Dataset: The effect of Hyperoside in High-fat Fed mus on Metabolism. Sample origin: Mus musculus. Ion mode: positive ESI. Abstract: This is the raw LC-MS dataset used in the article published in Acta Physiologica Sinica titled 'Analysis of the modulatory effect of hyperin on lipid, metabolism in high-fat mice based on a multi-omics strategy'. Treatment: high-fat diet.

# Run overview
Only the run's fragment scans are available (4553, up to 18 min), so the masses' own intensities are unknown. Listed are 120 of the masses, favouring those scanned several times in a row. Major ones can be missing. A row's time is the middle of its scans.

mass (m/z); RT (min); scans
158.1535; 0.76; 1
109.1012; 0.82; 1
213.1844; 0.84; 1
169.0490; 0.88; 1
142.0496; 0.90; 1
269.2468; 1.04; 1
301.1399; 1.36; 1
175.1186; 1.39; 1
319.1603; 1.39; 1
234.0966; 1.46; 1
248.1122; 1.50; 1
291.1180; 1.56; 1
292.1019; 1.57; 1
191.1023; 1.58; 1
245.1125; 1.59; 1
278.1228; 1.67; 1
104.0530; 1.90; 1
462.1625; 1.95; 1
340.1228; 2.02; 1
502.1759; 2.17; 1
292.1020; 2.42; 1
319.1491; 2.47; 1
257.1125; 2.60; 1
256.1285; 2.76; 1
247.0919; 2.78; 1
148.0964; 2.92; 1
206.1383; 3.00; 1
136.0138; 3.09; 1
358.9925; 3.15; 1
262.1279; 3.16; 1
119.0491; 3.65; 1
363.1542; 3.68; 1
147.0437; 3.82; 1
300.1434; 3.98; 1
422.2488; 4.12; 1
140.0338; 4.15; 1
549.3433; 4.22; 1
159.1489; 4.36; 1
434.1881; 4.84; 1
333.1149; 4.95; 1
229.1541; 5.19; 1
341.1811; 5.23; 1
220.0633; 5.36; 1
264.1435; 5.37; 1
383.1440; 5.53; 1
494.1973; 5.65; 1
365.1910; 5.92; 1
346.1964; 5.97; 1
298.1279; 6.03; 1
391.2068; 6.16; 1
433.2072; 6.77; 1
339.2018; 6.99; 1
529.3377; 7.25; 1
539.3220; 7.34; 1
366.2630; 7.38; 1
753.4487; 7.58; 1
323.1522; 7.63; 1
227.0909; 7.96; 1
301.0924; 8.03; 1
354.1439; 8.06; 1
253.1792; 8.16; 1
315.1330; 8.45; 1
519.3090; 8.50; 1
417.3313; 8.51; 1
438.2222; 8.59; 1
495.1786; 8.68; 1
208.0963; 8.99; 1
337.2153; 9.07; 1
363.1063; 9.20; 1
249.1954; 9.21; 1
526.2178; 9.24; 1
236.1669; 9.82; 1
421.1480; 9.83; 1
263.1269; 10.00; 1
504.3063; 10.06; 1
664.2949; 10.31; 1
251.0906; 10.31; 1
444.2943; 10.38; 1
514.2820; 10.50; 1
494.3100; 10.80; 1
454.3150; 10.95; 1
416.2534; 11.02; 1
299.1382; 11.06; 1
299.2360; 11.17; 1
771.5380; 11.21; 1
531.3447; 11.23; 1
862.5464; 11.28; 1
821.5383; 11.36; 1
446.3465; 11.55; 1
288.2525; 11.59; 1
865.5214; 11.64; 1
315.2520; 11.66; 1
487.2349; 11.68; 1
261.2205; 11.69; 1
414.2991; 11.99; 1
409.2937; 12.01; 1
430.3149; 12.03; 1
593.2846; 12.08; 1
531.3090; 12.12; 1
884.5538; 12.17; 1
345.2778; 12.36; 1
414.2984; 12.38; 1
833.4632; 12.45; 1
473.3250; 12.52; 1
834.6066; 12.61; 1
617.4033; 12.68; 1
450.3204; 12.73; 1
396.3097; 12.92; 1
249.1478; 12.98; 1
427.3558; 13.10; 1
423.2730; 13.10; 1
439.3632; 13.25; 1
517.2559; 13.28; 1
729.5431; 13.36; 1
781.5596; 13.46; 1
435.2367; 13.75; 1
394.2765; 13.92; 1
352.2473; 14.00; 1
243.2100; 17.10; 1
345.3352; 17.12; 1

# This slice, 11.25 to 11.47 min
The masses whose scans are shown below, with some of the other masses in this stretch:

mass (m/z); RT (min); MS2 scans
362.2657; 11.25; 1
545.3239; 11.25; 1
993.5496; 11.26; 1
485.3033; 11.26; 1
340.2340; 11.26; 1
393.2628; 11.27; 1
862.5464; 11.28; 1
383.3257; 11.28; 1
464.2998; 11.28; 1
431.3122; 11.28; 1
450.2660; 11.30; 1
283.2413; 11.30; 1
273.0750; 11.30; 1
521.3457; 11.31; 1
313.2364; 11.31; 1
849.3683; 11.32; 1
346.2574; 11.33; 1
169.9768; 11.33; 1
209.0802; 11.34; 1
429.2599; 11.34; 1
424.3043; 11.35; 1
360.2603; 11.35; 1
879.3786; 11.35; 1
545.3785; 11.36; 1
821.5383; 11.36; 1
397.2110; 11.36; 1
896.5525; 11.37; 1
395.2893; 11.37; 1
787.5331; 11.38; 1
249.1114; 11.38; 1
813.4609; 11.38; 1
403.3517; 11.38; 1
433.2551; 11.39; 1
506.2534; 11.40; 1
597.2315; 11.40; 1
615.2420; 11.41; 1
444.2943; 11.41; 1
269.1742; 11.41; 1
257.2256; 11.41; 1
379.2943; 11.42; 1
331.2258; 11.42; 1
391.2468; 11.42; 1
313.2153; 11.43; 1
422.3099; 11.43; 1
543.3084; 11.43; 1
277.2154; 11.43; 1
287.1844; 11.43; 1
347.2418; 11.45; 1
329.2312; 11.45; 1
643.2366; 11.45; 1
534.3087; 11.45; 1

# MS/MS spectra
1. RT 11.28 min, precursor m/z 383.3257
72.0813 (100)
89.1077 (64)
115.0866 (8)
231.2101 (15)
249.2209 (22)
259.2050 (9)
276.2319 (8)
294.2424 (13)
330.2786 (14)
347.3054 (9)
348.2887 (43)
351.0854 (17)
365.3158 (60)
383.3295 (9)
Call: A weak lead: FA 18:2;O2 amide of putrescine, C22H42N2O3, [M+H]+.
Assigned peaks:
- 383.3295: C22H43N2O3+ precursor
- 365.3158: C22H41N2O2+
- 348.2887: C22H38NO2+
- 347.3054: C22H39N2O+
- 330.2786: C22H36NO+
- 294.2424: C18H32NO2+
- 249.2209: C17H29O+
- 115.0866: C5H11N2O+
- 89.1077: C4H13N2+
- 72.0813: C4H10N+

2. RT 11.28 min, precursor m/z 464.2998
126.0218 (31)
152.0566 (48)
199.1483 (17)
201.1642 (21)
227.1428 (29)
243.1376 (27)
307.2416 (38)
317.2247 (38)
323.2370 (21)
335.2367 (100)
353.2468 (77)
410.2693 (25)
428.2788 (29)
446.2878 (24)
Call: C26H42NO6+; most likely C26H41NO6 as [M+H]+. No structure assigned. Class: Steroids and steroid derivatives.
Candidates for C26H41NO6 [M+H]+, with the chance of each:
- CC(CCC(=O)NCC(=O)O)C1CCC2C3C(O)CC4CC(O)CCC4(C)C3CC(=O)C12C (in silico): 0.12
- not listed: 0.88
Assigned peaks:
- 428.2788: C26H38NO4+
- 410.2693: C26H36NO3+
- 353.2468: C24H33O2+
- 335.2367: C24H31O+
- 323.2370: C23H31O+
- 307.2416: C23H31+
- 243.1376: C16H19O2+
- 227.1428: C16H19O+
- 201.1642: C15H21+
- 199.1483: C15H19+

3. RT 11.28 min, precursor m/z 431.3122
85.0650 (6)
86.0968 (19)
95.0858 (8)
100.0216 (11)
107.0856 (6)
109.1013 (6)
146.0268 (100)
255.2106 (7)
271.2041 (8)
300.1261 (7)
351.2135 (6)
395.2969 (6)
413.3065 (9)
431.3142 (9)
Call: Small ions: 109.1013 C8H13+, 107.0856 C8H11+, 95.0858 C7H11+, 86.0968 C5H12N+, 85.0650 C5H9O+. Commonly read as 86.0968 (leucine or isoleucine immonium), though other structures fit. Formula: undetermined. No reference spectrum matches.

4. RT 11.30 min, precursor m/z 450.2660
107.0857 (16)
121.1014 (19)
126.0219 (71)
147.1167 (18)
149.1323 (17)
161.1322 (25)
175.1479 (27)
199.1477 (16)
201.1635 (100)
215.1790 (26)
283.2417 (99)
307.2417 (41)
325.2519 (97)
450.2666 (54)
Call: Ion formula C25H40NO4S+; adduct and structure open. Class: Steroids and steroid derivatives.
Assigned peaks:
- 450.2666: C25H40NO4S+ precursor
- 325.2519: C23H33O+
- 307.2417: C23H31+
- 283.2417: C21H31+
- 215.1790: C16H23+
- 201.1635: C15H21+
- 199.1477: C15H19+
- 175.1479: C13H19+
- 161.1322: C12H17+
- 149.1323: C11H17+
- 147.1167: C11H15+
- 126.0219: C2H8NO3S+
- 121.1014: C9H13+
- 107.0857: C8H11+

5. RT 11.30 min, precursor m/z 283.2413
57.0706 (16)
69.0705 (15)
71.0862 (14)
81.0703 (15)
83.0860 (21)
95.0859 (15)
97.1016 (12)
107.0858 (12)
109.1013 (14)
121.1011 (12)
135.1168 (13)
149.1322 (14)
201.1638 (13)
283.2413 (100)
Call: Ion formula C21H31+; adduct and structure open. May be an in-source fragment.
Assigned peaks:
- 283.2413: C21H31+ precursor
- 201.1638: C15H21+
- 149.1322: C11H17+
- 135.1168: C10H15+
- 121.1011: C9H13+
- 109.1013: C8H13+
- 107.0858: C8H11+
- 97.1016: C7H13+
- 95.0859: C7H11+
- 83.0860: C6H11+
- 81.0703: C6H9+
- 71.0862: C5H11+
- 69.0705: C5H9+
- 57.0706: C4H9+

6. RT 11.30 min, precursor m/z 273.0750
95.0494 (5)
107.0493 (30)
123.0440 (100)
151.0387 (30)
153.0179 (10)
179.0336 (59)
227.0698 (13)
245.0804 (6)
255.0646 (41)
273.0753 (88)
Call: Ion formula C15H13O5+; adduct and structure open. Class: Isoflavonoids.
Assigned peaks:
- 273.0753: C15H13O5+ precursor
- 255.0646: C15H11O4+
- 245.0804: C14H13O4+
- 227.0698: C14H11O3+
- 179.0336: C9H7O4+
- 153.0179: C7H5O4+
- 151.0387: C8H7O3+
- 123.0440: C7H7O2+
- 107.0493: C7H7O+
- 95.0494: C6H7O+

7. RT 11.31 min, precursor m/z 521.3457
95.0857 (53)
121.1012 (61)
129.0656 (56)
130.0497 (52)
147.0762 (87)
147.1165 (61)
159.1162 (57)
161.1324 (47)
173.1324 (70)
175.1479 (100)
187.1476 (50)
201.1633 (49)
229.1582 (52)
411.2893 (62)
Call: C30H49O7+; most likely C30H48O7 as [M+H]+. No structure assigned.
Assigned peaks:
- 411.2893: C27H39O3+
- 229.1582: C16H21O+
- 201.1633: C15H21+
- 187.1476: C14H19+
- 175.1479: C13H19+
- 173.1324: C13H17+
- 161.1324: C12H17+
- 159.1162: C12H15+
- 147.1165: C11H15+
- 121.1012: C9H13+
- 95.0857: C7H11+

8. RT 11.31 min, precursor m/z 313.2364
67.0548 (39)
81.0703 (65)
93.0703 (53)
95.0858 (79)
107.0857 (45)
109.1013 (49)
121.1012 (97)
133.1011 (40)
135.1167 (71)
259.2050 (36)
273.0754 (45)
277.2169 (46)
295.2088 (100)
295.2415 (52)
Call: Ion formula C18H33O4+; adduct and structure open.
Assigned peaks:
- 277.2169: C18H29O2+
- 259.2050: C18H27O+
- 135.1167: C10H15+
- 133.1011: C10H13+
- 121.1012: C9H13+
- 109.1013: C8H13+
- 107.0857: C8H11+
- 95.0858: C7H11+
- 93.0703: C7H9+
- 81.0703: C6H9+
- 67.0548: C5H7+

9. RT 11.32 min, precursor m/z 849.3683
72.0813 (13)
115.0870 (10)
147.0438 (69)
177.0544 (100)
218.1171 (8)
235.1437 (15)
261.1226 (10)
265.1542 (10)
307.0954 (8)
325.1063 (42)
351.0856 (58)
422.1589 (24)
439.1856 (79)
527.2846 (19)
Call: C47H53N4O11+; most likely C47H52N4O11 as [M+H]+. No structure assigned.
Assigned peaks:
- 439.1856: C24H27N2O6+
- 422.1589: C24H24NO6+
- 351.0856: C20H15O6+
- 325.1063: C19H17O5+
- 307.0954: C19H15O4+
- 265.1542: C14H21N2O3+
- 261.1226: C14H17N2O3+
- 235.1437: C13H19N2O2+
- 218.1171: C13H16NO2+
- 177.0544: C10H9O3+
- 147.0438: C9H7O2+
- 115.0870: C5H11N2O+
- 72.0813: C4H10N+

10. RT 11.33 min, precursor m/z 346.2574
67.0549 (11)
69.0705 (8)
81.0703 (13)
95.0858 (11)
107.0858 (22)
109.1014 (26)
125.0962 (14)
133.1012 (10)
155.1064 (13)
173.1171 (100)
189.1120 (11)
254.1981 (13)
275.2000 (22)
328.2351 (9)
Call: C18H36NO5+; most likely C18H32O5 as [M+NH4]+. No structure assigned. Class: Fatty Acyls.
Assigned peaks:
- 275.2000: C18H27O2+
- 189.1120: C9H17O4+
- 173.1171: C9H17O3+
- 155.1064: C9H15O2+
- 133.1012: C10H13+
- 125.0962: C8H13O+
- 109.1014: C8H13+
- 107.0858: C8H11+
- 95.0858: C7H11+
- 81.0703: C6H9+
- 69.0705: C5H9+
- 67.0549: C5H7+

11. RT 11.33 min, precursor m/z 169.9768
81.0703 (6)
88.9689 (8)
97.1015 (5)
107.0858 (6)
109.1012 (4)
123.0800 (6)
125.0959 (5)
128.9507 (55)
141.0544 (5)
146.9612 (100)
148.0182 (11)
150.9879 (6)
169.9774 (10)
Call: Likely iron adduct ion: FeC4H6N2O2+.

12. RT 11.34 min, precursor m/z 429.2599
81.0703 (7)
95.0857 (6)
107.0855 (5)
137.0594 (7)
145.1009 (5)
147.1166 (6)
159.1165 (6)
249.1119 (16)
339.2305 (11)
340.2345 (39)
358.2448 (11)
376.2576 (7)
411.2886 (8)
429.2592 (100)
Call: Best ion formula, uncertain: C24H38NaO5+. Another ion of the same compound would help confirm this.
Assigned peaks:
- 429.2592: C24H38NaO5+ precursor
- 339.2305: C23H31O2+
- 249.1119: C14H17O4+
- 159.1165: C12H15+
- 147.1166: C11H15+
- 145.1009: C11H13+
- 137.0594: C8H9O2+
- 107.0855: C8H11+
- 95.0857: C7H11+
- 81.0703: C6H9+

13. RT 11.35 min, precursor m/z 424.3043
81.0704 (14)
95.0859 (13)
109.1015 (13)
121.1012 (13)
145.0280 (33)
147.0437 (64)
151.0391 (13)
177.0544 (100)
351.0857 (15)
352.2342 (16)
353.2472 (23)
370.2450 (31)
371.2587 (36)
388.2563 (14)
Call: Best ion formula, uncertain: C24H42NO5+. Class: Steroids and steroid derivatives.
Candidates for C24H38O5 [M+NH4]+, with the chance of each:
- 3-alpha-7-beta-12-keto, CC(CCC(=O)O)C1CCC2C3C(O)CC4CC(O)CCC4(C)C3CC(=O)C12C: 0.26
- CC(CCC(=O)O)C1CCC2C3C(CCC12C)C1(C)CCC(O)CC1(O)C3C=O: 0.06
- not listed: 0.68
Assigned peaks:
- 371.2587: C24H35O3+
- 353.2472: C24H33O2+
- 177.0544: C10H9O3+
- 151.0391: C8H7O3+
- 147.0437: C9H7O2+
- 145.0280: C9H5O2+
- 121.1012: C9H13+
- 109.1015: C8H13+
- 95.0859: C7H11+
- 81.0704: C6H9+

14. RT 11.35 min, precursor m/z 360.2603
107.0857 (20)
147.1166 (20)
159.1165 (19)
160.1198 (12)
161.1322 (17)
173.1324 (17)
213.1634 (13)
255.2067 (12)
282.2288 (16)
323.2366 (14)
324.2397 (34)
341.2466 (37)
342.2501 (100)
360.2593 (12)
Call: Mass differences fit H2O to 342.2501, 2 H2O to 324.2397. Small ions: 161.1322 C12H17+, 159.1165 C12H15+, 147.1166 C11H15+, 107.0857 C8H11+. Formula: undetermined. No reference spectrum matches.

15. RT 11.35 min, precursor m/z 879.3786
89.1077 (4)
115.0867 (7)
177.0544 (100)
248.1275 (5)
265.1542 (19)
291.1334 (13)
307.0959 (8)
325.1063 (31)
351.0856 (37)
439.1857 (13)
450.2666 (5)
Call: Best ion formula, uncertain: C48H55N4O12+.
Assigned peaks:
- 439.1857: C24H27N2O6+
- 351.0856: C20H15O6+
- 325.1063: C19H17O5+
- 307.0959: C19H15O4+
- 291.1334: C15H19N2O4+
- 265.1542: C14H21N2O3+
- 248.1275: C14H18NO3+
- 177.0544: C10H9O3+
- 115.0867: C5H11N2O+
- 89.1077: C4H13N2+

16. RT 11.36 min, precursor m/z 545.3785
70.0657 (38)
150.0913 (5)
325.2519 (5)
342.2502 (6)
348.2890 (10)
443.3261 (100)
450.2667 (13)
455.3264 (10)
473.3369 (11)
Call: C28H53N2O8+; most likely C28H52N2O8 as [M+H]+. No structure assigned.
Assigned peaks:
- 473.3369: C28H45N2O4+
- 455.3264: C28H43N2O3+
- 443.3261: C27H43N2O3+
- 348.2890: C22H38NO2+
- 150.0913: C9H12NO+
- 70.0657: C4H8N+

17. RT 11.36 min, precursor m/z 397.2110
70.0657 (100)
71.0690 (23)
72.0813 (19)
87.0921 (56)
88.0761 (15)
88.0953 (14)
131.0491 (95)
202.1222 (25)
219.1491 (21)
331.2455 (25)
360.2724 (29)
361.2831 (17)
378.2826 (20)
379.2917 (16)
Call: C23H29N2O4+; most likely C23H28N2O4 as [M+H]+. No structure assigned.
Candidates for C23H28N2O4 [M+H]+, with the chance of each:
- COc1cc(CCC(=O)NCCCCNC(=O)C=Cc2ccccc2)ccc1O (in silico): 0.16
- not listed: 0.84
Assigned peaks:
- 219.1491: C13H19N2O+
- 202.1222: C13H16NO+
- 131.0491: C9H7O+
- 88.0761: C4H10NO+
- 87.0921: C4H11N2+
- 72.0813: C4H10N+
- 70.0657: C4H8N+

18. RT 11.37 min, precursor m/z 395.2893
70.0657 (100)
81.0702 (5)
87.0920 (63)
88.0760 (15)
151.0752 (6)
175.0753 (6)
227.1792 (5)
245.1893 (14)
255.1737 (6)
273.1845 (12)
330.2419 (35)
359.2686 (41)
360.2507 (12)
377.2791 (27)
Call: C22H39N2O4+; most likely C22H38N2O4 as [M+H]+. No structure assigned.
Assigned peaks:
- 377.2791: C22H37N2O3+
- 359.2686: C22H35N2O2+
- 330.2419: C21H32NO2+
- 245.1893: C17H25O+
- 175.0753: C11H11O2+
- 151.0752: C9H11O2+
- 88.0760: C4H10NO+
- 87.0920: C4H11N2+
- 81.0702: C6H9+
- 70.0657: C4H8N+

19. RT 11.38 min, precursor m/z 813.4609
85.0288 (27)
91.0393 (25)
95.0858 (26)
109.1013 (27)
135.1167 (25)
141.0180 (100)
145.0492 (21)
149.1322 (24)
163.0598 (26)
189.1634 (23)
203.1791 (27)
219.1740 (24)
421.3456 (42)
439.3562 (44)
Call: Tentatively Kudzusaponin SA1, CC1(C)CC2C3=CCC4C5(C)CCC(OC6OC(C(=O)O)C(O)C(O)C6OC6OC(CO)C(O)C(O)C6O)C(C)(CO)C5CCC4(C)C3(C)CCC2(C)C(O)C1O or a related isomer (C42H68O15, [M+H]+).
Assigned peaks:
- 439.3562: C30H47O2+
- 421.3456: C30H45O+
- 219.1740: C15H23O+
- 203.1791: C15H23+
- 189.1634: C14H21+
- 163.0598: C6H11O5+
- 149.1322: C11H17+
- 145.0492: C6H9O4+
- 141.0180: C6H5O4+
- 135.1167: C10H15+
- 109.1013: C8H13+
- 95.0858: C7H11+
- 91.0393: C3H7O3+
- 85.0288: C4H5O2+

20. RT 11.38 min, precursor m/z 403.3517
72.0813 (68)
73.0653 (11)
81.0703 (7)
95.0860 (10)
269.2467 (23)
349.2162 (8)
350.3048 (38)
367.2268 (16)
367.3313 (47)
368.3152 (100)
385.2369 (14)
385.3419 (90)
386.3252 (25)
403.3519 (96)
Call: C22H47N2O4+; most likely C22H46N2O4 as [M+H]+. No structure assigned. Class: Fatty Acyls.
Assigned peaks:
- 403.3519: C22H47N2O4+ precursor
- 386.3252: C22H44NO4+
- 385.3419: C22H45N2O3+
- 368.3152: C22H42NO3+
- 367.3313: C22H43N2O2+
- 350.3048: C22H40NO2+
- 269.2467: C17H33O2+
- 95.0860: C7H11+
- 81.0703: C6H9+
- 73.0653: C4H9O+
- 72.0813: C4H10N+

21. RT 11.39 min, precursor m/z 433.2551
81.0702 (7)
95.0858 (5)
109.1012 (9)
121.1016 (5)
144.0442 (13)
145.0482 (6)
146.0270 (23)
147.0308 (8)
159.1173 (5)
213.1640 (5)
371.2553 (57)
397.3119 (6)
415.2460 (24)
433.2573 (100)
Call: Best ion formula, uncertain: C23H38NaO6+.
Assigned peaks:
- 433.2573: C23H38NaO6+ precursor
- 415.2460: C23H36NaO5+
- 371.2553: C22H36NaO3+
- 213.1640: C16H21+
- 159.1173: C12H15+
- 121.1016: C9H13+
- 109.1012: C8H13+
- 95.0858: C7H11+
- 81.0702: C6H9+

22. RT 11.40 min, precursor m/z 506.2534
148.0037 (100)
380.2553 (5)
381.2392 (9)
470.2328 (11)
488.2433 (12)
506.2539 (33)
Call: C25H41NNaO6S+; most likely C25H41NO6S as [M+Na]+. No structure assigned. Class: Steroids and steroid derivatives.
Assigned peaks:
- 506.2539: C25H41NNaO6S+ precursor
- 488.2433: C25H39NNaO5S+
- 381.2392: C23H34NaO3+
- 380.2553: C23H35NNaO2+

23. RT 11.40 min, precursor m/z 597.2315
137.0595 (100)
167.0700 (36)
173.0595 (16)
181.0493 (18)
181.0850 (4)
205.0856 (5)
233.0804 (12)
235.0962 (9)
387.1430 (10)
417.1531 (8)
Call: Formula C32H36O11 ([M+H]+), rings plus double bonds: 15. No structure assigned.
Assigned peaks:
- 417.1531: C22H25O8+
- 387.1430: C21H23O7+
- 235.0962: C13H15O4+
- 233.0804: C13H13O4+
- 205.0856: C12H13O3+
- 181.0850: C10H13O3+
- 181.0493: C9H9O4+
- 173.0595: C11H9O2+
- 167.0700: C9H11O3+
- 137.0595: C8H9O2+

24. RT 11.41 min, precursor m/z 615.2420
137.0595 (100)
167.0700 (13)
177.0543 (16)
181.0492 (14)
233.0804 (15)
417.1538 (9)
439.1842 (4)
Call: Best ion formula, uncertain: C32H39O12+.
Candidates for C32H38O12 [M+H]+, with the chance of each:
- buddlenol C, COc1cc(C(O)C(CO)Oc2c(OC)cc(C3OCC4C(c5cc(OC)c(O)c(OC)c5)OCC34)cc2OC)ccc1O: 0.39
- not listed: 0.61
Assigned peaks:
- 417.1538: C22H25O8+
- 233.0804: C13H13O4+
- 181.0492: C9H9O4+
- 177.0543: C10H9O3+
- 167.0700: C9H11O3+
- 137.0595: C8H9O2+

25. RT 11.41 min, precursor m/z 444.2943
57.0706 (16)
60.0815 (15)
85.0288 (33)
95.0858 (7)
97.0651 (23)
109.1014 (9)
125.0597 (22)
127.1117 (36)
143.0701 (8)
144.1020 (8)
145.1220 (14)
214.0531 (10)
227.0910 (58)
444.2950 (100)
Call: C23H42NO7+; most likely C23H41NO7 as [M+H]+. No structure assigned. Class: Fatty Acyls.
Assigned peaks:
- 444.2950: C23H42NO7+ precursor
- 227.0910: C11H15O5+
- 145.1220: C8H17O2+
- 144.1020: C7H14NO2+
- 143.0701: C7H11O3+
- 127.1117: C8H15O+
- 125.0597: C7H9O2+
- 109.1014: C8H13+
- 97.0651: C6H9O+
- 95.0858: C7H11+
- 85.0288: C4H5O2+
- 60.0815: C3H10N+
- 57.0706: C4H9+

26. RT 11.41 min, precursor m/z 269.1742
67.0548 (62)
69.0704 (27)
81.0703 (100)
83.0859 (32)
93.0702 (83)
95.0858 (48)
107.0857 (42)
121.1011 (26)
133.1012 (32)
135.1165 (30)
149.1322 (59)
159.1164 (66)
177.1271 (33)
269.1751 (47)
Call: Ion formula C15H25O4+; adduct and structure open.
Assigned peaks:
- 269.1751: C15H25O4+ precursor
- 177.1271: C12H17O+
- 159.1164: C12H15+
- 149.1322: C11H17+
- 135.1165: C10H15+
- 133.1012: C10H13+
- 121.1011: C9H13+
- 107.0857: C8H11+
- 95.0858: C7H11+
- 93.0702: C7H9+
- 83.0859: C6H11+
- 81.0703: C6H9+
- 69.0704: C5H9+
- 67.0548: C5H7+

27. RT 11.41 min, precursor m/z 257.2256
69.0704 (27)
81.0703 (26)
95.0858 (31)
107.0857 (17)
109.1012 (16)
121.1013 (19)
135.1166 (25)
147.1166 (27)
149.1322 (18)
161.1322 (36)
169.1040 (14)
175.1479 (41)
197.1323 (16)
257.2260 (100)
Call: Ion formula C19H29+; adduct and structure open.
Candidates, with the chance of each:
- Androstane-3,17-diol, CC12CCC3C(CCC4CC(O)CCC43C)C1CCC2O as [M+H-2H2O]+: 0.08
- CC12CCCC1C1CC=C3CC(O)CCC3(C)C1CC2 as [M+H-H2O]+: 0.08
- CC12CCCC=C1CCC1C2CCC2(C)C(O)CCC12 as [M+H-H2O]+: 0.08
- not listed: 0.76
Assigned peaks:
- 257.2260: C19H29+ precursor
- 175.1479: C13H19+
- 161.1322: C12H17+
- 149.1322: C11H17+
- 147.1166: C11H15+
- 135.1166: C10H15+
- 121.1013: C9H13+
- 109.1012: C8H13+
- 107.0857: C8H11+
- 95.0858: C7H11+
- 81.0703: C6H9+
- 69.0704: C5H9+

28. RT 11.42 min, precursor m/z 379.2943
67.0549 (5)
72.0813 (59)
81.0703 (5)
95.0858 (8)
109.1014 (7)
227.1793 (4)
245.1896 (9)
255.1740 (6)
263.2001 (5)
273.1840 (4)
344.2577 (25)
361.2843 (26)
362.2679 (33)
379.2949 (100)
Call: C22H39N2O3+; most likely C22H38N2O3 as [M+H]+. No structure assigned.
Assigned peaks:
- 379.2949: C22H39N2O3+ precursor
- 362.2679: C22H36NO3+
- 361.2843: C22H37N2O2+
- 344.2577: C22H34NO2+
- 263.2001: C17H27O2+
- 245.1896: C17H25O+
- 109.1014: C8H13+
- 95.0858: C7H11+
- 81.0703: C6H9+
- 72.0813: C4H10N+
- 67.0549: C5H7+

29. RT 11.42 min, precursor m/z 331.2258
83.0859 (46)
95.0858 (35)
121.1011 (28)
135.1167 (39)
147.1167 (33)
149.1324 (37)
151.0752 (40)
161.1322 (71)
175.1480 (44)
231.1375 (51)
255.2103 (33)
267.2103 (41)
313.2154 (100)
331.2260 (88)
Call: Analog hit: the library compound | CC(CC(=O)O)C1CCC2C3CC(O)C4CC(O)CCC4(C)C3CCC12C | [M+H-H2O]+ | delta -30.0470 | -C2H6. Ion formula C21H31O3+. The scaffold is a hypothesis.
Assigned peaks:
- 331.2260: C21H31O3+ precursor
- 313.2154: C21H29O2+
- 231.1375: C15H19O2+
- 175.1480: C13H19+
- 161.1322: C12H17+
- 151.0752: C9H11O2+
- 149.1324: C11H17+
- 147.1167: C11H15+
- 135.1167: C10H15+
- 121.1011: C9H13+
- 95.0858: C7H11+

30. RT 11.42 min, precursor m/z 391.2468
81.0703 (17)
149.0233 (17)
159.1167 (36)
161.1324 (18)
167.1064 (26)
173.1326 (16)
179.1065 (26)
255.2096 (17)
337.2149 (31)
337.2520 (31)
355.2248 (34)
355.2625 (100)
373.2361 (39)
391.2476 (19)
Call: Ion formula C23H35O5+; adduct and structure open. Class: Steroids and steroid derivatives.
Assigned peaks:
- 391.2476: C23H35O5+ precursor
- 373.2361: C23H33O4+
- 337.2149: C23H29O2+
- 255.2096: C19H27+
- 179.1065: C11H15O2+
- 173.1326: C13H17+
- 167.1064: C10H15O2+
- 161.1324: C12H17+
- 159.1167: C12H15+
- 149.0233: C8H5O3+
- 81.0703: C6H9+

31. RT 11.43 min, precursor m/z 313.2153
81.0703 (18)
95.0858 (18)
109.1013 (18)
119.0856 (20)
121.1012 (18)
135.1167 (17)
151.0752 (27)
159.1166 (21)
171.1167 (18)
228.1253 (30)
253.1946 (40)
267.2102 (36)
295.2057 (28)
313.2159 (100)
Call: Ion formula C21H29O2+; adduct and structure open.
Assigned peaks:
- 313.2159: C21H29O2+ precursor
- 295.2057: C21H27O+
- 267.2102: C20H27+
- 253.1946: C19H25+
- 171.1167: C13H15+
- 159.1166: C12H15+
- 151.0752: C9H11O2+
- 135.1167: C10H15+
- 121.1012: C9H13+
- 119.0856: C9H11+
- 109.1013: C8H13+
- 95.0858: C7H11+
- 81.0703: C6H9+

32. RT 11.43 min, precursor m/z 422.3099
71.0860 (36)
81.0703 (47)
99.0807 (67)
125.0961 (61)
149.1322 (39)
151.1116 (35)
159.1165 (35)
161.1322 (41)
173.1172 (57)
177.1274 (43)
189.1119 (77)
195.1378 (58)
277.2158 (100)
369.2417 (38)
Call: Likely the lipid MG 18:1;O3 (C21H40O7, [M+NH4]+).
Assigned peaks:
- 277.2158: C18H29O2+
- 195.1378: C12H19O2+
- 189.1119: C9H17O4+
- 177.1274: C12H17O+
- 173.1172: C9H17O3+
- 161.1322: C12H17+
- 159.1165: C12H15+
- 151.1116: C10H15O+
- 149.1322: C11H17+
- 125.0961: C8H13O+
- 99.0807: C6H11O+
- 81.0703: C6H9+
- 71.0860: C5H11+

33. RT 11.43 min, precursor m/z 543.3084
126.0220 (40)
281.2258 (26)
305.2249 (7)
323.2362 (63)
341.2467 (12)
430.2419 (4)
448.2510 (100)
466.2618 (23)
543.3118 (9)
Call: Candidate ion formulas, none certain: C27H47N2O7S+, score 0.74. Assuming C27H47N2O7S+: assigned ions: 466.2618 C25H40NO5S+, 448.2510 C25H38NO4S+, 430.2419 C25H36NO3S+, 341.2467 C23H33O2+, 323.2362 C15H35N2O3S+, 305.2249 C15H33N2O2S+, 281.2258 C21H29+, 126.0220 C2H8NO3S+. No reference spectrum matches.

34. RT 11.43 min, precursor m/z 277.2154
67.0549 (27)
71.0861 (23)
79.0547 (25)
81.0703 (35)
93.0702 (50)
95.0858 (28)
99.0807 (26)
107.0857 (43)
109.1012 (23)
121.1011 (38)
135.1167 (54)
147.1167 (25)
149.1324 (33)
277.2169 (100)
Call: Ion formula C18H29O2+; adduct and structure open.
Assigned peaks:
- 277.2169: C18H29O2+ precursor
- 149.1324: C11H17+
- 147.1167: C11H15+
- 135.1167: C10H15+
- 121.1011: C9H13+
- 109.1012: C8H13+
- 107.0857: C8H11+
- 99.0807: C6H11O+
- 95.0858: C7H11+
- 93.0702: C7H9+
- 81.0703: C6H9+
- 79.0547: C6H7+
- 71.0861: C5H11+
- 67.0549: C5H7+

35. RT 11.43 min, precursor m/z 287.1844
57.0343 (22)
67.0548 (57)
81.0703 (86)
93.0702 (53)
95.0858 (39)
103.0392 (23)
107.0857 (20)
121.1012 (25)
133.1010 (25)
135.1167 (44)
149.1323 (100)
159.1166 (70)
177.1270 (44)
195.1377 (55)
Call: Ion formula C15H27O5+; adduct and structure open.
Assigned peaks:
- 195.1377: C12H19O2+
- 177.1270: C12H17O+
- 159.1166: C12H15+
- 149.1323: C11H17+
- 135.1167: C10H15+
- 133.1010: C10H13+
- 121.1012: C9H13+
- 107.0857: C8H11+
- 103.0392: C4H7O3+
- 95.0858: C7H11+
- 93.0702: C7H9+
- 81.0703: C6H9+
- 67.0548: C5H7+
- 57.0343: C3H5O+

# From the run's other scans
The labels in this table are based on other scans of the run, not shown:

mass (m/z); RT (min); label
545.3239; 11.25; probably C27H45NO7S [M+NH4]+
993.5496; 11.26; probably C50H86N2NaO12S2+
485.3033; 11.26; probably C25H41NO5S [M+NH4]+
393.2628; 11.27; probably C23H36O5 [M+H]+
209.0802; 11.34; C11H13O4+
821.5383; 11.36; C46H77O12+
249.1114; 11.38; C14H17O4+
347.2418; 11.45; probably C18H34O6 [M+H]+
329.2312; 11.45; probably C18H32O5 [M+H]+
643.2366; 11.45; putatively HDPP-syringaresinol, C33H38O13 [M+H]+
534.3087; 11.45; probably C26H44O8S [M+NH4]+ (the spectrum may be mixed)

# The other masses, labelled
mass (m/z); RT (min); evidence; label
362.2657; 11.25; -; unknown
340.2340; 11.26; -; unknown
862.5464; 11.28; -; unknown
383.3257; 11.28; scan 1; tentatively FA 18:2;O2 amide of putrescine, C22H42N2O3 [M+H]+
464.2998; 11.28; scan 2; probably C26H41NO6 [M+H]+
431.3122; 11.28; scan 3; unknown
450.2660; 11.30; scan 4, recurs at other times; C25H40NO4S+ (perhaps background, or a peak's tail)
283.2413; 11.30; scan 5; probably C21H31+
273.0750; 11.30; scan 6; C15H13O5+
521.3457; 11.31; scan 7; probably C30H48O7 [M+H]+
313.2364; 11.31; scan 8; C18H33O4+
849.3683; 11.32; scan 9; probably C47H52N4O11 [M+H]+
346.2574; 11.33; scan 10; probably C18H32O5 [M+NH4]+
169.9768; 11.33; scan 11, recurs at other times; probably an iron adduct ion (perhaps background, or a peak's tail)
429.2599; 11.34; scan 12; tentatively C24H38NaO5+
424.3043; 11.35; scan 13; tentatively C24H42NO5+
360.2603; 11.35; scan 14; unknown
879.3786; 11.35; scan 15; tentatively C48H55N4O12+
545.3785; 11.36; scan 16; probably C28H52N2O8 [M+H]+
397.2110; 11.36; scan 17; probably C23H28N2O4 [M+H]+
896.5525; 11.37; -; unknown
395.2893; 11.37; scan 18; probably C22H38N2O4 [M+H]+
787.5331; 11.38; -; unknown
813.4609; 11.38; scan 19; tentatively Kudzusaponin SA1 or an isomer, C42H68O15 [M+H]+
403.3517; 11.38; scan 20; probably C22H46N2O4 [M+H]+
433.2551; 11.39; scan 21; tentatively C23H38NaO6+
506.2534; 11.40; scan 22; probably C25H41NO6S [M+Na]+
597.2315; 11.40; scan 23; probably C32H36O11 [M+H]+
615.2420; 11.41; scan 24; tentatively C32H39O12+
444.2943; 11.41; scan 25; probably C23H41NO7 [M+H]+
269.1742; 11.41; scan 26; C15H25O4+
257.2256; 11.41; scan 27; C19H29+
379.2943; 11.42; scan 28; probably C22H38N2O3 [M+H]+
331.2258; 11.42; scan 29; C21H31O3+
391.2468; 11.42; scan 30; C23H35O5+
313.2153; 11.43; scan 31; C21H29O2+
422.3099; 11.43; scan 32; likely MG 18:1;O3, C21H40O7 [M+NH4]+
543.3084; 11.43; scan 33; unknown
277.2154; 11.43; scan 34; C18H29O2+
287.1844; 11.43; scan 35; C15H27O5+